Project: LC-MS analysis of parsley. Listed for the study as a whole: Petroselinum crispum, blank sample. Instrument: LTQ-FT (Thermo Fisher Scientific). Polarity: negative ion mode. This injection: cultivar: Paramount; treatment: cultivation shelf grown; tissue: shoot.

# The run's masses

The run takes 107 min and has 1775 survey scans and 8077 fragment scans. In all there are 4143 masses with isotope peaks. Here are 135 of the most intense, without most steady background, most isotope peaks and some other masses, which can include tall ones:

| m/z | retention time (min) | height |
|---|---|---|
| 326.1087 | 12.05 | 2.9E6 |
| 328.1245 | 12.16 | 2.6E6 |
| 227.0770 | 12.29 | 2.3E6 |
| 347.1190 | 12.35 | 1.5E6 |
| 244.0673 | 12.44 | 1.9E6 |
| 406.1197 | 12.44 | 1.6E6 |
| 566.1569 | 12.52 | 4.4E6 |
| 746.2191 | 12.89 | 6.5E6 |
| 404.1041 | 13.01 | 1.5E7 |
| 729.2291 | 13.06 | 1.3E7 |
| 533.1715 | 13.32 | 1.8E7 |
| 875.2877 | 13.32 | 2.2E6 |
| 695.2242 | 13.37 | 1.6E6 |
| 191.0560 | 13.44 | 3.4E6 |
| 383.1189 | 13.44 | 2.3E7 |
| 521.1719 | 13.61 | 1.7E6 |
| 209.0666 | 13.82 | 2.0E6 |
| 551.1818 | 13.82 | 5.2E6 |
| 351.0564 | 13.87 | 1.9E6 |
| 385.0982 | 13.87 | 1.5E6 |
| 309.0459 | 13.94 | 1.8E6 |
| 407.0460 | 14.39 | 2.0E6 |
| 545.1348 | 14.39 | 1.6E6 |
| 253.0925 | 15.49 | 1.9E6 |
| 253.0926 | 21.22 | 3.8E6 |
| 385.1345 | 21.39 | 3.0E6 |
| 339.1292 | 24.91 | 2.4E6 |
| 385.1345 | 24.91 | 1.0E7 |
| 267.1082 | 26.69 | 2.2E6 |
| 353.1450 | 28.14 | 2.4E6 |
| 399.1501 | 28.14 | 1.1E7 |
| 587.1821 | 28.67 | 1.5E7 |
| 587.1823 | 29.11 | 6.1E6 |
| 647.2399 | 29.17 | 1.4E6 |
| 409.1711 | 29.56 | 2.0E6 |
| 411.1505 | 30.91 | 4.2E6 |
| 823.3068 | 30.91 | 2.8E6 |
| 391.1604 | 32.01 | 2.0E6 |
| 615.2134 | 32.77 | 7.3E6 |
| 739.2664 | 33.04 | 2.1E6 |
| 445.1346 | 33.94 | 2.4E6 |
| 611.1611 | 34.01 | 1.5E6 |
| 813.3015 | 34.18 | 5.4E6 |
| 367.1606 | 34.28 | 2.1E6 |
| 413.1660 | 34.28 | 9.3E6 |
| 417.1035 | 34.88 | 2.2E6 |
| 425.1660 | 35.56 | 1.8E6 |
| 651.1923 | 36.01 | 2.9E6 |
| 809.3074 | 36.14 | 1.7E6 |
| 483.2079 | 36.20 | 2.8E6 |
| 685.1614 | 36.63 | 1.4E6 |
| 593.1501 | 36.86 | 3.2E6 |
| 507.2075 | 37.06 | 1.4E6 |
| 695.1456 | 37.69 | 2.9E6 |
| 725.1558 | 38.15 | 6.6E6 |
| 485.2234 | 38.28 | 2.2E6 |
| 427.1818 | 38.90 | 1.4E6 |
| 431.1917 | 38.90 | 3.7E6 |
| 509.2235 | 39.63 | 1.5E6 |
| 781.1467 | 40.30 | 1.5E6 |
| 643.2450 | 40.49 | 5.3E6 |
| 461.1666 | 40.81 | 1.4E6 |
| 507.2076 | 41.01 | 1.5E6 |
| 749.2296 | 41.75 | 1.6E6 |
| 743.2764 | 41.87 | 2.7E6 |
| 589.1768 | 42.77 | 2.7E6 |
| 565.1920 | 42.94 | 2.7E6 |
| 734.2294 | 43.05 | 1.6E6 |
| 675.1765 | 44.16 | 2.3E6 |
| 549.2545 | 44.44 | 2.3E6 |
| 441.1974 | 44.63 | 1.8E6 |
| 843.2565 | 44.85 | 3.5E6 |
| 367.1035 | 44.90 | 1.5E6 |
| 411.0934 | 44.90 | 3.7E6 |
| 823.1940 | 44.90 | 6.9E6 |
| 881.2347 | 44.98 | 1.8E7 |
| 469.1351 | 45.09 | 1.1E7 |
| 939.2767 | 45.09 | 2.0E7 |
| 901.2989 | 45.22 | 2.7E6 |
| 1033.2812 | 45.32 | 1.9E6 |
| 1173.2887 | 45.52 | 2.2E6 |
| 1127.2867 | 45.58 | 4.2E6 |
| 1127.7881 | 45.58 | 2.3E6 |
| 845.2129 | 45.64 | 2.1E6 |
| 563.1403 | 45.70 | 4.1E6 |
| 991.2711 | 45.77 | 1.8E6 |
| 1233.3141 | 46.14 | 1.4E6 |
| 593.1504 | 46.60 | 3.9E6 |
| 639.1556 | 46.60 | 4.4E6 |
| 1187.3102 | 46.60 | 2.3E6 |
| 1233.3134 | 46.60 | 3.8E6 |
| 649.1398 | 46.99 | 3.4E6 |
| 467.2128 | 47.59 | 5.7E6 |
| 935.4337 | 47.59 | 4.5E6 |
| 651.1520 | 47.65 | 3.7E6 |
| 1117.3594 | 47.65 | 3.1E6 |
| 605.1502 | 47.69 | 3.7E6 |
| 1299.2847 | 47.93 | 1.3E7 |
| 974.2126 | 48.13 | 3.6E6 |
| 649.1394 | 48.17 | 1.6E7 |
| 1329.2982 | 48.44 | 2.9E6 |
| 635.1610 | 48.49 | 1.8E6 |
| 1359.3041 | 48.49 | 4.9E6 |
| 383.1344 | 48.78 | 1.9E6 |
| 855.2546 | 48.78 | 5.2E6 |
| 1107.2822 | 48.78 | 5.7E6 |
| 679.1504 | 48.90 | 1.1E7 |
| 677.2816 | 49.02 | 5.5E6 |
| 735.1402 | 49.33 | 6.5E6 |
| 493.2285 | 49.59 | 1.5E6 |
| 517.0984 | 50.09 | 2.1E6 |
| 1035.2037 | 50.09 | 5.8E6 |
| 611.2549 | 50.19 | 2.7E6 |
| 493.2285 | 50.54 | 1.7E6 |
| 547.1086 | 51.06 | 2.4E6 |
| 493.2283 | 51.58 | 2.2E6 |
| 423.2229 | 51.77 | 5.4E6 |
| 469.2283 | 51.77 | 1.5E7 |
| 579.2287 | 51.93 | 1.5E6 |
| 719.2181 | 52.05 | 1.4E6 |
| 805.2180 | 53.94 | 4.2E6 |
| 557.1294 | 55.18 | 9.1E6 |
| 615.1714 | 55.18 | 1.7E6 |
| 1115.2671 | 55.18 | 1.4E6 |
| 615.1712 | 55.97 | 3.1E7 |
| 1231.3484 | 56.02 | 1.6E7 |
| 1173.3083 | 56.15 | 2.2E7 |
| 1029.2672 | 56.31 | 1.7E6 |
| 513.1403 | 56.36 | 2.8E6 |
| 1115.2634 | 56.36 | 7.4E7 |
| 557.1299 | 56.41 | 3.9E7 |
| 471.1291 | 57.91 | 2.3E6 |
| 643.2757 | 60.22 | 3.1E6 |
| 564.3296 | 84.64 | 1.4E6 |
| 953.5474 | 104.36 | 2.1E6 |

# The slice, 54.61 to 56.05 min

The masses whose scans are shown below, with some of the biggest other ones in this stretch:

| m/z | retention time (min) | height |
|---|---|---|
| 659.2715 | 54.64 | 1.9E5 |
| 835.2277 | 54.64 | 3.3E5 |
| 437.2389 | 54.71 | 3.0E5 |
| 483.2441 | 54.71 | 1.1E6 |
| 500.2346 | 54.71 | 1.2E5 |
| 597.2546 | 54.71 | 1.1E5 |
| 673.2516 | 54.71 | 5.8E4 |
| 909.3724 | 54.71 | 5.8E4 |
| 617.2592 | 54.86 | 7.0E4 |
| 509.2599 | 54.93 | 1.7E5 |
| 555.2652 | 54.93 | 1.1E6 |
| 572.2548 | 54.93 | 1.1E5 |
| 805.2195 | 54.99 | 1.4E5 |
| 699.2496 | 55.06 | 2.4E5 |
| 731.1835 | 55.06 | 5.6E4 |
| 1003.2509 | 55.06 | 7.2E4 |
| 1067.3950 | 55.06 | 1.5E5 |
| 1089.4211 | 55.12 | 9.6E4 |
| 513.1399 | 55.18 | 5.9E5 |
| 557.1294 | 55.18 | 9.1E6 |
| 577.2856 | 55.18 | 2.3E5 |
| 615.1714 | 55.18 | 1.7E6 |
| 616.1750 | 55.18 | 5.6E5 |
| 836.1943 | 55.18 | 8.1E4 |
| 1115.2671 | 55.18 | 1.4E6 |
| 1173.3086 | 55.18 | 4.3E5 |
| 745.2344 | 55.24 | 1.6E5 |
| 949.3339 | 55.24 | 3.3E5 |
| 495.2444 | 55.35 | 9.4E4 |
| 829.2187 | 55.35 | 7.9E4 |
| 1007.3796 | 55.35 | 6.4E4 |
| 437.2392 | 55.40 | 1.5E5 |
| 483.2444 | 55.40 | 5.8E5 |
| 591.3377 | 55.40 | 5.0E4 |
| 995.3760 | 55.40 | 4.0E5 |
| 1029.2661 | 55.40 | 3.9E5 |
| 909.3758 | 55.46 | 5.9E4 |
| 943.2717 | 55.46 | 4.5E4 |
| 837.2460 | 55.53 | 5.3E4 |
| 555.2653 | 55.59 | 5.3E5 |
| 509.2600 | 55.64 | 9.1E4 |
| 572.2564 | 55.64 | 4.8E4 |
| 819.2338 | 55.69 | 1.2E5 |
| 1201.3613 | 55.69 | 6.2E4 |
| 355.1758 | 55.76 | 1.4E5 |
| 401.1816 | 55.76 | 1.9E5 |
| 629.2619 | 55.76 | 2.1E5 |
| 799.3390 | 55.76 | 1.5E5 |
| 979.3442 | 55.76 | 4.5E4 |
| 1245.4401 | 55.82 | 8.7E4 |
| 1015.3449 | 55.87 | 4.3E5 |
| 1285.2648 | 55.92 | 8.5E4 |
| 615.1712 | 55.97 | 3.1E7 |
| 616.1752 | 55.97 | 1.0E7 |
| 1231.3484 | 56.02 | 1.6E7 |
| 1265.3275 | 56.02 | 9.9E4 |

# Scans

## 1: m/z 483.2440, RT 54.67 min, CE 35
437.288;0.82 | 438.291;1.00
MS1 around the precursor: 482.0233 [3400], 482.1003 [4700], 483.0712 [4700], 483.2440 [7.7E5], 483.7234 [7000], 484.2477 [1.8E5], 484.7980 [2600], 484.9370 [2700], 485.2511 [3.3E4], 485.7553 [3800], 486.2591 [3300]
Best ion formula, uncertain: C21H39O12-. Another ion of the same compound would help confirm this. Some main peaks are unassigned, so the spectrum may be mixed.

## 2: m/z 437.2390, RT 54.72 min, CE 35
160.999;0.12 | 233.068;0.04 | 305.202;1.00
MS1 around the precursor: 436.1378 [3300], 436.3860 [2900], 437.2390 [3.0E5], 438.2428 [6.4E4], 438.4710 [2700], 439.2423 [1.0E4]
Elutes with scan 1, and the two masses fit one molecule, C20H38O10, as [M+HCOO]- there and [M-H]- here. The ion is then C20H37O10-.

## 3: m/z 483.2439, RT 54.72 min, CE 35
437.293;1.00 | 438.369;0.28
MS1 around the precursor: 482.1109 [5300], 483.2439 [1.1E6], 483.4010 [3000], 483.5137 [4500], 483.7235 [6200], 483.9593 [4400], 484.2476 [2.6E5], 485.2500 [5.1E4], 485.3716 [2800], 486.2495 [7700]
Best ion formula, uncertain: C21H39O12-. Another ion of the same compound would help confirm this. Some main peaks are unassigned, so the spectrum may be mixed.

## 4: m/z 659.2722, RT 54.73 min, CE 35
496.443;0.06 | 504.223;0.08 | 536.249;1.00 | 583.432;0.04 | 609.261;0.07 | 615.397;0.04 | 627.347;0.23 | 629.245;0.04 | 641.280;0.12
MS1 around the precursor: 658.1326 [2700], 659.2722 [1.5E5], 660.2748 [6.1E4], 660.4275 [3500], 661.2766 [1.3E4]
Ranked ion formulas (unconfirmed): C34H43O13-, score 0.17.

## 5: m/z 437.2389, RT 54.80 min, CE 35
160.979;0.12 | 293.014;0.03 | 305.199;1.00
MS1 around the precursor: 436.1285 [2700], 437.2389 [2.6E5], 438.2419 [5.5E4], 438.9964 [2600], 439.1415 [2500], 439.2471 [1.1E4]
Comes out with scan 1, and together they fit one molecule, C20H38O10, as [M+HCOO]- there and [M-H]- here. That would make the ion C20H37O10-.

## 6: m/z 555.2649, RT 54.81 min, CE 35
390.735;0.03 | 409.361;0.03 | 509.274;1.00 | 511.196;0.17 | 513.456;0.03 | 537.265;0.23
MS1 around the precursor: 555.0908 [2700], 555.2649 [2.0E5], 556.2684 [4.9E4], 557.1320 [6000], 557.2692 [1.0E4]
Ranked ion formulas (unconfirmed): C29H39N4O5S-, score 0.08.

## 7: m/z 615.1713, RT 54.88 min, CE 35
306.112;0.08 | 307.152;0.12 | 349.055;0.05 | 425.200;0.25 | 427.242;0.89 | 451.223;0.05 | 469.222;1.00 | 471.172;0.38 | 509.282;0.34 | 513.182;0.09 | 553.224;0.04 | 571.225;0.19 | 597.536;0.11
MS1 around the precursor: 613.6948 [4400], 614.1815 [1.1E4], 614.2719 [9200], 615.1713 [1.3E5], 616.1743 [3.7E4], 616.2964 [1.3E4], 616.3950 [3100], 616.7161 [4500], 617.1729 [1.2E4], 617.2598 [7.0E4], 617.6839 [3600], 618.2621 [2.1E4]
Composition C30H31O14-; not identified further. This scan alone may not settle the call. Some main peaks are unassigned, so the spectrum may be mixed.

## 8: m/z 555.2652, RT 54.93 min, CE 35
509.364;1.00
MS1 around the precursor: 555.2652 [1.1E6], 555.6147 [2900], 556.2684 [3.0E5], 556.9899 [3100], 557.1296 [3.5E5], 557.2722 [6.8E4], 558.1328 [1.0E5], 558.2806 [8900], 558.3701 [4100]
Best ion formula, uncertain: C24H43O14-. Some main peaks are unassigned, so the spectrum may be mixed.

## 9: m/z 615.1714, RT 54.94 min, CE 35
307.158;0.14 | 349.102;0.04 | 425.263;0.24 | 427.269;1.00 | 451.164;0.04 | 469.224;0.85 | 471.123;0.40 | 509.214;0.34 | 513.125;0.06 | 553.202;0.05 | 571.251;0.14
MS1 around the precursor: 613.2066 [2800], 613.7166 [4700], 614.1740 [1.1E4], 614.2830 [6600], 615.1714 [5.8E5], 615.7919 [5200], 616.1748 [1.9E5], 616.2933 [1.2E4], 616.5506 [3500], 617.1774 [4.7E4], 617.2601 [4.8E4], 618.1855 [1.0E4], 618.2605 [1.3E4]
Composition C30H31O14-; not identified further. This scan alone may not settle the call. Some main peaks are unassigned, so the spectrum may be mixed.

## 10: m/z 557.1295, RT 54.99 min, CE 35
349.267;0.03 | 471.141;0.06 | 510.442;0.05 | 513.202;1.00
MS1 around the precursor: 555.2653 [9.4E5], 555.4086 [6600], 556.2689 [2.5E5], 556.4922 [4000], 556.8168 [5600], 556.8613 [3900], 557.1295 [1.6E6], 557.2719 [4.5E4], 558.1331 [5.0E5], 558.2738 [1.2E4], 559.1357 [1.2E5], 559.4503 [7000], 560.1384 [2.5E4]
Best ion formula, uncertain: C27H25O13-. This scan alone may not settle the call. Some main peaks are unassigned, so the spectrum may be mixed.

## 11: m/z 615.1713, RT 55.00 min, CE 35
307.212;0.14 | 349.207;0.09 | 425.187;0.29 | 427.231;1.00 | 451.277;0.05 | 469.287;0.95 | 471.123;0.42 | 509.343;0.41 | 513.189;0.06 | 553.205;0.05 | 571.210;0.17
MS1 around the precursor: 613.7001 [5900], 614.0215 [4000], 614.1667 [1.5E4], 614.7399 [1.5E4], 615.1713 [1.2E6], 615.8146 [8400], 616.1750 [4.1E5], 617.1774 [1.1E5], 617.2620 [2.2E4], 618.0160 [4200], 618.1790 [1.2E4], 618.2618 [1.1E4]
Composition C30H31O14-; not identified further. This scan alone may not settle the call. Some main peaks are unassigned, so the spectrum may be mixed.

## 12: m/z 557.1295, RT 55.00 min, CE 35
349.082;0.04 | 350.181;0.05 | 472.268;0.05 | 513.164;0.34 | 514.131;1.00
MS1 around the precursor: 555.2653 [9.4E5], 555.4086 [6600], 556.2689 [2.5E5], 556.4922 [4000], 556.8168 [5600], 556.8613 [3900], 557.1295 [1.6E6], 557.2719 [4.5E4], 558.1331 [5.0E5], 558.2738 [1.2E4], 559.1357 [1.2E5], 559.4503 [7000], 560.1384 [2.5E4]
Best ion formula, uncertain: C27H25O13-. This scan alone may not settle the call. Some main peaks are unassigned, so the spectrum may be mixed.

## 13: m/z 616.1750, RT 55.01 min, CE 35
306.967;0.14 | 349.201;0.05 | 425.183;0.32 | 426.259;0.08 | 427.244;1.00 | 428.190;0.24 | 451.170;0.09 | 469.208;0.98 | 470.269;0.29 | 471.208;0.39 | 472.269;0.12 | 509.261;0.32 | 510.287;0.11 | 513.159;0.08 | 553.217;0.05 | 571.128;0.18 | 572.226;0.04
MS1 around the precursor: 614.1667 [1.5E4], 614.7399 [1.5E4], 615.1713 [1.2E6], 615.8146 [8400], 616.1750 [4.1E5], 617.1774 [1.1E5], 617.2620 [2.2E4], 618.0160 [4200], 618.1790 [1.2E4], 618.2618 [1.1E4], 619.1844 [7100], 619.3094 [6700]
Composition C30H31O14-; not identified further. What was isolated is the M+1 isotope of that ion.

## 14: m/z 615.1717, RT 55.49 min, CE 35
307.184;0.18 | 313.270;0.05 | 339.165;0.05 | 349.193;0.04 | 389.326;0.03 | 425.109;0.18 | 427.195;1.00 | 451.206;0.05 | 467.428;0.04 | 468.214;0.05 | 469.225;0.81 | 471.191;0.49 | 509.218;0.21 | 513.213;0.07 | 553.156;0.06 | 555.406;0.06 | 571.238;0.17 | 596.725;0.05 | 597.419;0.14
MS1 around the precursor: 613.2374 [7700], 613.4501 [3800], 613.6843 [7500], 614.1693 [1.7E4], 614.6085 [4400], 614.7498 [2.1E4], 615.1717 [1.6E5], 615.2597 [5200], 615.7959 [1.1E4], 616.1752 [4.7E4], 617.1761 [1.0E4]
Composition C30H31O14-; not identified further. This scan alone may not settle the call. Some main peaks are unassigned, so the spectrum may be mixed.

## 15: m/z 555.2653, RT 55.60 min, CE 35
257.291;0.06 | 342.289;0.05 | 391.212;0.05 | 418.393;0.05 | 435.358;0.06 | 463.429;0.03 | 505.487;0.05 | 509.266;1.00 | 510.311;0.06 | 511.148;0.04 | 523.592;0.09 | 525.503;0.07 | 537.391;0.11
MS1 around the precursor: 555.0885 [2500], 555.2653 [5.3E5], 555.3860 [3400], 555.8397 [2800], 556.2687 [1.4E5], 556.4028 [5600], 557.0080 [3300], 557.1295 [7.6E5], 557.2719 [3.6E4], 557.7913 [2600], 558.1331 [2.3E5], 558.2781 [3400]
Best ion formula, uncertain: C24H43O14-.

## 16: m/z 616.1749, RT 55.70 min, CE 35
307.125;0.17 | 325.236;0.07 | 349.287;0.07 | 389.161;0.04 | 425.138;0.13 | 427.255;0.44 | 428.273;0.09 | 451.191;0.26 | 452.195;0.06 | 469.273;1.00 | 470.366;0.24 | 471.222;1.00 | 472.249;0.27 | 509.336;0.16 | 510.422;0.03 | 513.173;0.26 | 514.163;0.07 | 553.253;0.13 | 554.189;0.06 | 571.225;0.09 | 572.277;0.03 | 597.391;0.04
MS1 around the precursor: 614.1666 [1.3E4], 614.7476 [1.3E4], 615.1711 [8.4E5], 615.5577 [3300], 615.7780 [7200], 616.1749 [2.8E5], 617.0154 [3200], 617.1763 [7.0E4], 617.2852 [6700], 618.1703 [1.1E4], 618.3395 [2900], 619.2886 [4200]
Composition C30H31O14-; not identified further. What was isolated is the M+1 isotope of that ion.

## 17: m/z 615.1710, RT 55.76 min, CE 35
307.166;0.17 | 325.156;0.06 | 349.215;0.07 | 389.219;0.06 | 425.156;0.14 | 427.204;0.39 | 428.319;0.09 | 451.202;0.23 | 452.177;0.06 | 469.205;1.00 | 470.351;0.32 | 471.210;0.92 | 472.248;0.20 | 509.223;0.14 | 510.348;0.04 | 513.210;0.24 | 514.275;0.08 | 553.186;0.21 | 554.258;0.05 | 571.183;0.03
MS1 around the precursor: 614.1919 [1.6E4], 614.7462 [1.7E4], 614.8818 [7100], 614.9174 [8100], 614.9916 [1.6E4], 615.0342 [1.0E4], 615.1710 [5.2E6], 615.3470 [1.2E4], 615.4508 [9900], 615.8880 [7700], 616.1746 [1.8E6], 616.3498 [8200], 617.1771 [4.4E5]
Composition C30H31O14-; not identified further. This scan alone may not settle the call. Some main peaks are unassigned, so the spectrum may be mixed.

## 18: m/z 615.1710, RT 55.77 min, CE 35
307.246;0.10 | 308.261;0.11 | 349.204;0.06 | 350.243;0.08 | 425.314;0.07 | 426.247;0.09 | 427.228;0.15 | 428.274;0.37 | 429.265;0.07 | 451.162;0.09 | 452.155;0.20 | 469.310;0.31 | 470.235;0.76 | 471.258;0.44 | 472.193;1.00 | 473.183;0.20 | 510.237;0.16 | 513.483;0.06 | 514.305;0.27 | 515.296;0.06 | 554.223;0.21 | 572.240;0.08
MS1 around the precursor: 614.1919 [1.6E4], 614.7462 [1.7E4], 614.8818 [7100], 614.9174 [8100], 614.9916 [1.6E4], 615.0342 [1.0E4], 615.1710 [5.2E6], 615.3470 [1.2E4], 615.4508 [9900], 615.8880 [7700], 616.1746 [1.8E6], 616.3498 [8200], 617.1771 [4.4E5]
Composition C30H31O14-; not identified further. This scan alone may not settle the call. Some main peaks are unassigned, so the spectrum may be mixed.

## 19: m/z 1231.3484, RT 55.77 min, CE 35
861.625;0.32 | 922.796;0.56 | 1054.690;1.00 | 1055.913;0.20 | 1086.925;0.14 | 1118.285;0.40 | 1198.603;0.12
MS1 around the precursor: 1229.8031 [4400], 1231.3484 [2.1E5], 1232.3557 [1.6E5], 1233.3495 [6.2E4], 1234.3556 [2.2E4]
Best ion formula, uncertain: C60H63O28-. Another ion of the same compound would help confirm this. Some main peaks are unassigned, so the spectrum may be mixed.

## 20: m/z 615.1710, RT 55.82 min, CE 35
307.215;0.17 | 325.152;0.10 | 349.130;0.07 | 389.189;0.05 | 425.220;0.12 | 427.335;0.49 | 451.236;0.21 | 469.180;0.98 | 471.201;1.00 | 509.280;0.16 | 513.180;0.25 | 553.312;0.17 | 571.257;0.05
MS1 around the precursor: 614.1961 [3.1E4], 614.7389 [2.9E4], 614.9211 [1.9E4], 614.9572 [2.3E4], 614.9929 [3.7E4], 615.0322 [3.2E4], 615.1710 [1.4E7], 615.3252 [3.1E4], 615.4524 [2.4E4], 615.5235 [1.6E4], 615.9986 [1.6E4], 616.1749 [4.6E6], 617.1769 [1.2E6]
Composition C30H31O14-; not identified further. This scan alone may not settle the call. Some main peaks are unassigned, so the spectrum may be mixed.

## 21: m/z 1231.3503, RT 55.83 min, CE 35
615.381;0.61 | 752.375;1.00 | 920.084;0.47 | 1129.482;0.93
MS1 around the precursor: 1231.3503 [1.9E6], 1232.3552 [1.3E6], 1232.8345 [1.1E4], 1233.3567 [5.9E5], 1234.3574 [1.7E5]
Best ion formula, uncertain: C60H63O28-. Another ion of the same compound would help confirm this. Some main peaks are unassigned, so the spectrum may be mixed.

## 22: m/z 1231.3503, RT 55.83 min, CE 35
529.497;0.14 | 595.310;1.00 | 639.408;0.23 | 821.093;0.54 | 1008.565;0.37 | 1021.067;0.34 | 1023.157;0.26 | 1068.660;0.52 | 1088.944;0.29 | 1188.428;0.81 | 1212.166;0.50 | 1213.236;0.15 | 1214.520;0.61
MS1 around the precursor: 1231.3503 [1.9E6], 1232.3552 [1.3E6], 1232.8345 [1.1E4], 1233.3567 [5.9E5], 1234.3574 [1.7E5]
Best ion formula, uncertain: C60H63O28-. Another ion of the same compound would help confirm this. Some main peaks are unassigned, so the spectrum may be mixed.

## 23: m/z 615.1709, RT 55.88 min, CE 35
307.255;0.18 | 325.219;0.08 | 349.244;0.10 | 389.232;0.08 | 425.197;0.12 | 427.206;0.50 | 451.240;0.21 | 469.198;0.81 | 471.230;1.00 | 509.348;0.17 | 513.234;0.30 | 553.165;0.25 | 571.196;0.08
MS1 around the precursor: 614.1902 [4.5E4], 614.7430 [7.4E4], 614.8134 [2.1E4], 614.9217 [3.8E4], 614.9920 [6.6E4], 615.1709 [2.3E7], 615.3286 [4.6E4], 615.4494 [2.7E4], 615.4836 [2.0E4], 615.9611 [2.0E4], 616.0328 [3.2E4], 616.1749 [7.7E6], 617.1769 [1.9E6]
Composition C30H31O14-; not identified further. This scan alone may not settle the call. Some main peaks are unassigned, so the spectrum may be mixed.

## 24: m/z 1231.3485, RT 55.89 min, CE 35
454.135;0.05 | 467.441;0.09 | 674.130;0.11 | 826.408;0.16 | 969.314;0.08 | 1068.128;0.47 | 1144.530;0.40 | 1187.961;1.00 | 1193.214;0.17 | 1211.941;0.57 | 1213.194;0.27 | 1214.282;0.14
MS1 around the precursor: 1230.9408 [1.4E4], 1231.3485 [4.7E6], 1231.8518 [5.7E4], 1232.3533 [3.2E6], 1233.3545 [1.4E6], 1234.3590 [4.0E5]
Best ion formula, uncertain: C60H63O28-. Another ion of the same compound would help confirm this. Some main peaks are unassigned, so the spectrum may be mixed.

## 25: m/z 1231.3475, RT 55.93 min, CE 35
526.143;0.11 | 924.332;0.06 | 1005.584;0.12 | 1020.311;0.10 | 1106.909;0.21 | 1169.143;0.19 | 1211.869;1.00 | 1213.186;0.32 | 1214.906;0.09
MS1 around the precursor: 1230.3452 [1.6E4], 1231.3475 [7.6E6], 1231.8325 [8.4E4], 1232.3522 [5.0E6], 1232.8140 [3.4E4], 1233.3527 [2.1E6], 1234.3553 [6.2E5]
Best ion formula, uncertain: C60H63O28-. Another ion of the same compound would help confirm this. Some main peaks are unassigned, so the spectrum may be mixed.

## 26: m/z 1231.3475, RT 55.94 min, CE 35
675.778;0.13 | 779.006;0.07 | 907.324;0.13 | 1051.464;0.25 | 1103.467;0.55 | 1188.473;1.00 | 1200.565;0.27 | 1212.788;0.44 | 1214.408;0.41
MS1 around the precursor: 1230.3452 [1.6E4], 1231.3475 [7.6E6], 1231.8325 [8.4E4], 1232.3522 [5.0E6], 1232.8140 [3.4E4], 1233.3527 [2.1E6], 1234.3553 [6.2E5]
Best ion formula, uncertain: C60H63O28-. Another ion of the same compound would help confirm this. Some main peaks are unassigned, so the spectrum may be mixed.

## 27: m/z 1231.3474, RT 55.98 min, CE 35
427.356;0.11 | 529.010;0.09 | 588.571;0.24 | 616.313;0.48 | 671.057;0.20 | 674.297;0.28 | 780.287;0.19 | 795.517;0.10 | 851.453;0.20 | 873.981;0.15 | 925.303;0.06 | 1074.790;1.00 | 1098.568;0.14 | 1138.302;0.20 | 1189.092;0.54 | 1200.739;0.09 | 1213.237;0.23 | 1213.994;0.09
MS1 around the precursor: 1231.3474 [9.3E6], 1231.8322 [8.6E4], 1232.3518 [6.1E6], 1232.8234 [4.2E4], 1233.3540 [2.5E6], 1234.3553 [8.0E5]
Best ion formula, uncertain: C60H63O28-. Another ion of the same compound would help confirm this. Some main peaks are unassigned, so the spectrum may be mixed.

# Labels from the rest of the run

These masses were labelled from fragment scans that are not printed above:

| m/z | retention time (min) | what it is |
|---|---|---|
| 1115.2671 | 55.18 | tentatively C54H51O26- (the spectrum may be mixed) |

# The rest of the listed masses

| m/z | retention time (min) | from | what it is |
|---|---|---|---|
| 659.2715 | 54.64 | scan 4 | unknown |
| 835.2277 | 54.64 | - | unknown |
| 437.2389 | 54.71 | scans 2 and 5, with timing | probably [M-H]- of the molecule that gives 483.2441 (tentatively C20H38O10) |
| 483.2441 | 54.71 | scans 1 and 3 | tentatively C21H39O12- (the spectrum may be mixed), which with 437.2389 and 500.2346 fits [M+HCOO]- of C20H38O10 |
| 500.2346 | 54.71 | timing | probably [M+NO3]- of the molecule that gives 483.2441 (tentatively C20H38O10) |
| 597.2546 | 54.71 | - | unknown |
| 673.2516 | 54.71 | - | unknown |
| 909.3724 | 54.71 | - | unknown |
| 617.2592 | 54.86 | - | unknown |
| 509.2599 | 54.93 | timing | probably [M-H]- of the molecule that gives 555.2652 (tentatively C23H42O12) |
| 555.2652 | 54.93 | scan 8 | tentatively C24H43O14- (the spectrum may be mixed), which with 509.2599 and 572.2548 fits [M+HCOO]- of C23H42O12 |
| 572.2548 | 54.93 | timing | probably [M+NO3]- of the molecule that gives 555.2652 (tentatively C23H42O12) |
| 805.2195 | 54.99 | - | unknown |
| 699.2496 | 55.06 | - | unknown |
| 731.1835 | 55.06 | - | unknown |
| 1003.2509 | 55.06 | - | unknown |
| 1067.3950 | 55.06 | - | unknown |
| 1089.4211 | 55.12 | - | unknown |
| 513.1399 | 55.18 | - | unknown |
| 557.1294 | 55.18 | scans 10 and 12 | tentatively C27H25O13- (the spectrum may be mixed) |
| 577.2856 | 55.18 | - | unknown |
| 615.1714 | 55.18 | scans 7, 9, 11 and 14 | probably C30H31O14- (the spectrum may be mixed) |
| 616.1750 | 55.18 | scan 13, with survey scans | probably an isotope peak of 615.1714 |
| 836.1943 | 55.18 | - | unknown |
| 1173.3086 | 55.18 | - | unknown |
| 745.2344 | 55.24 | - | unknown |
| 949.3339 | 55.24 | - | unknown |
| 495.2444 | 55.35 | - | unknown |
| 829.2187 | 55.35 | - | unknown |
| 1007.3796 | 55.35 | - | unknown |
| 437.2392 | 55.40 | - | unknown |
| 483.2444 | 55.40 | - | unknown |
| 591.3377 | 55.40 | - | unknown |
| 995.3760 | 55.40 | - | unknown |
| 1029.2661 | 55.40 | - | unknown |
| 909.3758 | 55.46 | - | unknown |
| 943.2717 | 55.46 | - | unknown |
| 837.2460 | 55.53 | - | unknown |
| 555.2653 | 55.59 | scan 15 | tentatively C24H43O14-, which with 509.2600 and 572.2564 fits [M+HCOO]- of C23H42O12 |
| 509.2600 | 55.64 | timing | probably [M-H]- of the molecule that gives 555.2653 (tentatively C23H42O12) |
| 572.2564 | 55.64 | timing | probably [M+NO3]- of the molecule that gives 555.2653 (tentatively C23H42O12) |
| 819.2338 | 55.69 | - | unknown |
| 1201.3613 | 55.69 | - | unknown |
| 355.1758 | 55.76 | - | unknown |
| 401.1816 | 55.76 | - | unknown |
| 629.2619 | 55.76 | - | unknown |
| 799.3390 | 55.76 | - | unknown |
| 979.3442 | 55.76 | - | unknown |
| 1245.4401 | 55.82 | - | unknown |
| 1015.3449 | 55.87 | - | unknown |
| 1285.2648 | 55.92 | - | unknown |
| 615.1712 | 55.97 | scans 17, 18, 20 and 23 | probably C30H31O14- (the spectrum may be mixed) |
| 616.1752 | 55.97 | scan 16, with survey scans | probably an isotope peak of 615.1712 |
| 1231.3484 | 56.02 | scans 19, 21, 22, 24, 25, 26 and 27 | tentatively C60H63O28- (the spectrum may be mixed) |
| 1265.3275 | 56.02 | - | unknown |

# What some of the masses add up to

- At 54.71 min, 3 masses probably come from one molecule, C20H38O10: 483.2441 [M+HCOO]-, 437.2389 [M-H]- and 500.2346 [M+NO3]-.
- At 54.93 min, 3 masses probably come from one molecule, C23H42O12: 555.2652 [M+HCOO]-, 509.2599 [M-H]- and 572.2548 [M+NO3]-.
- At 55.59 min, 3 masses probably come from one molecule, C23H42O12: 555.2653 [M+HCOO]-, 509.2600 [M-H]- and 572.2564 [M+NO3]-.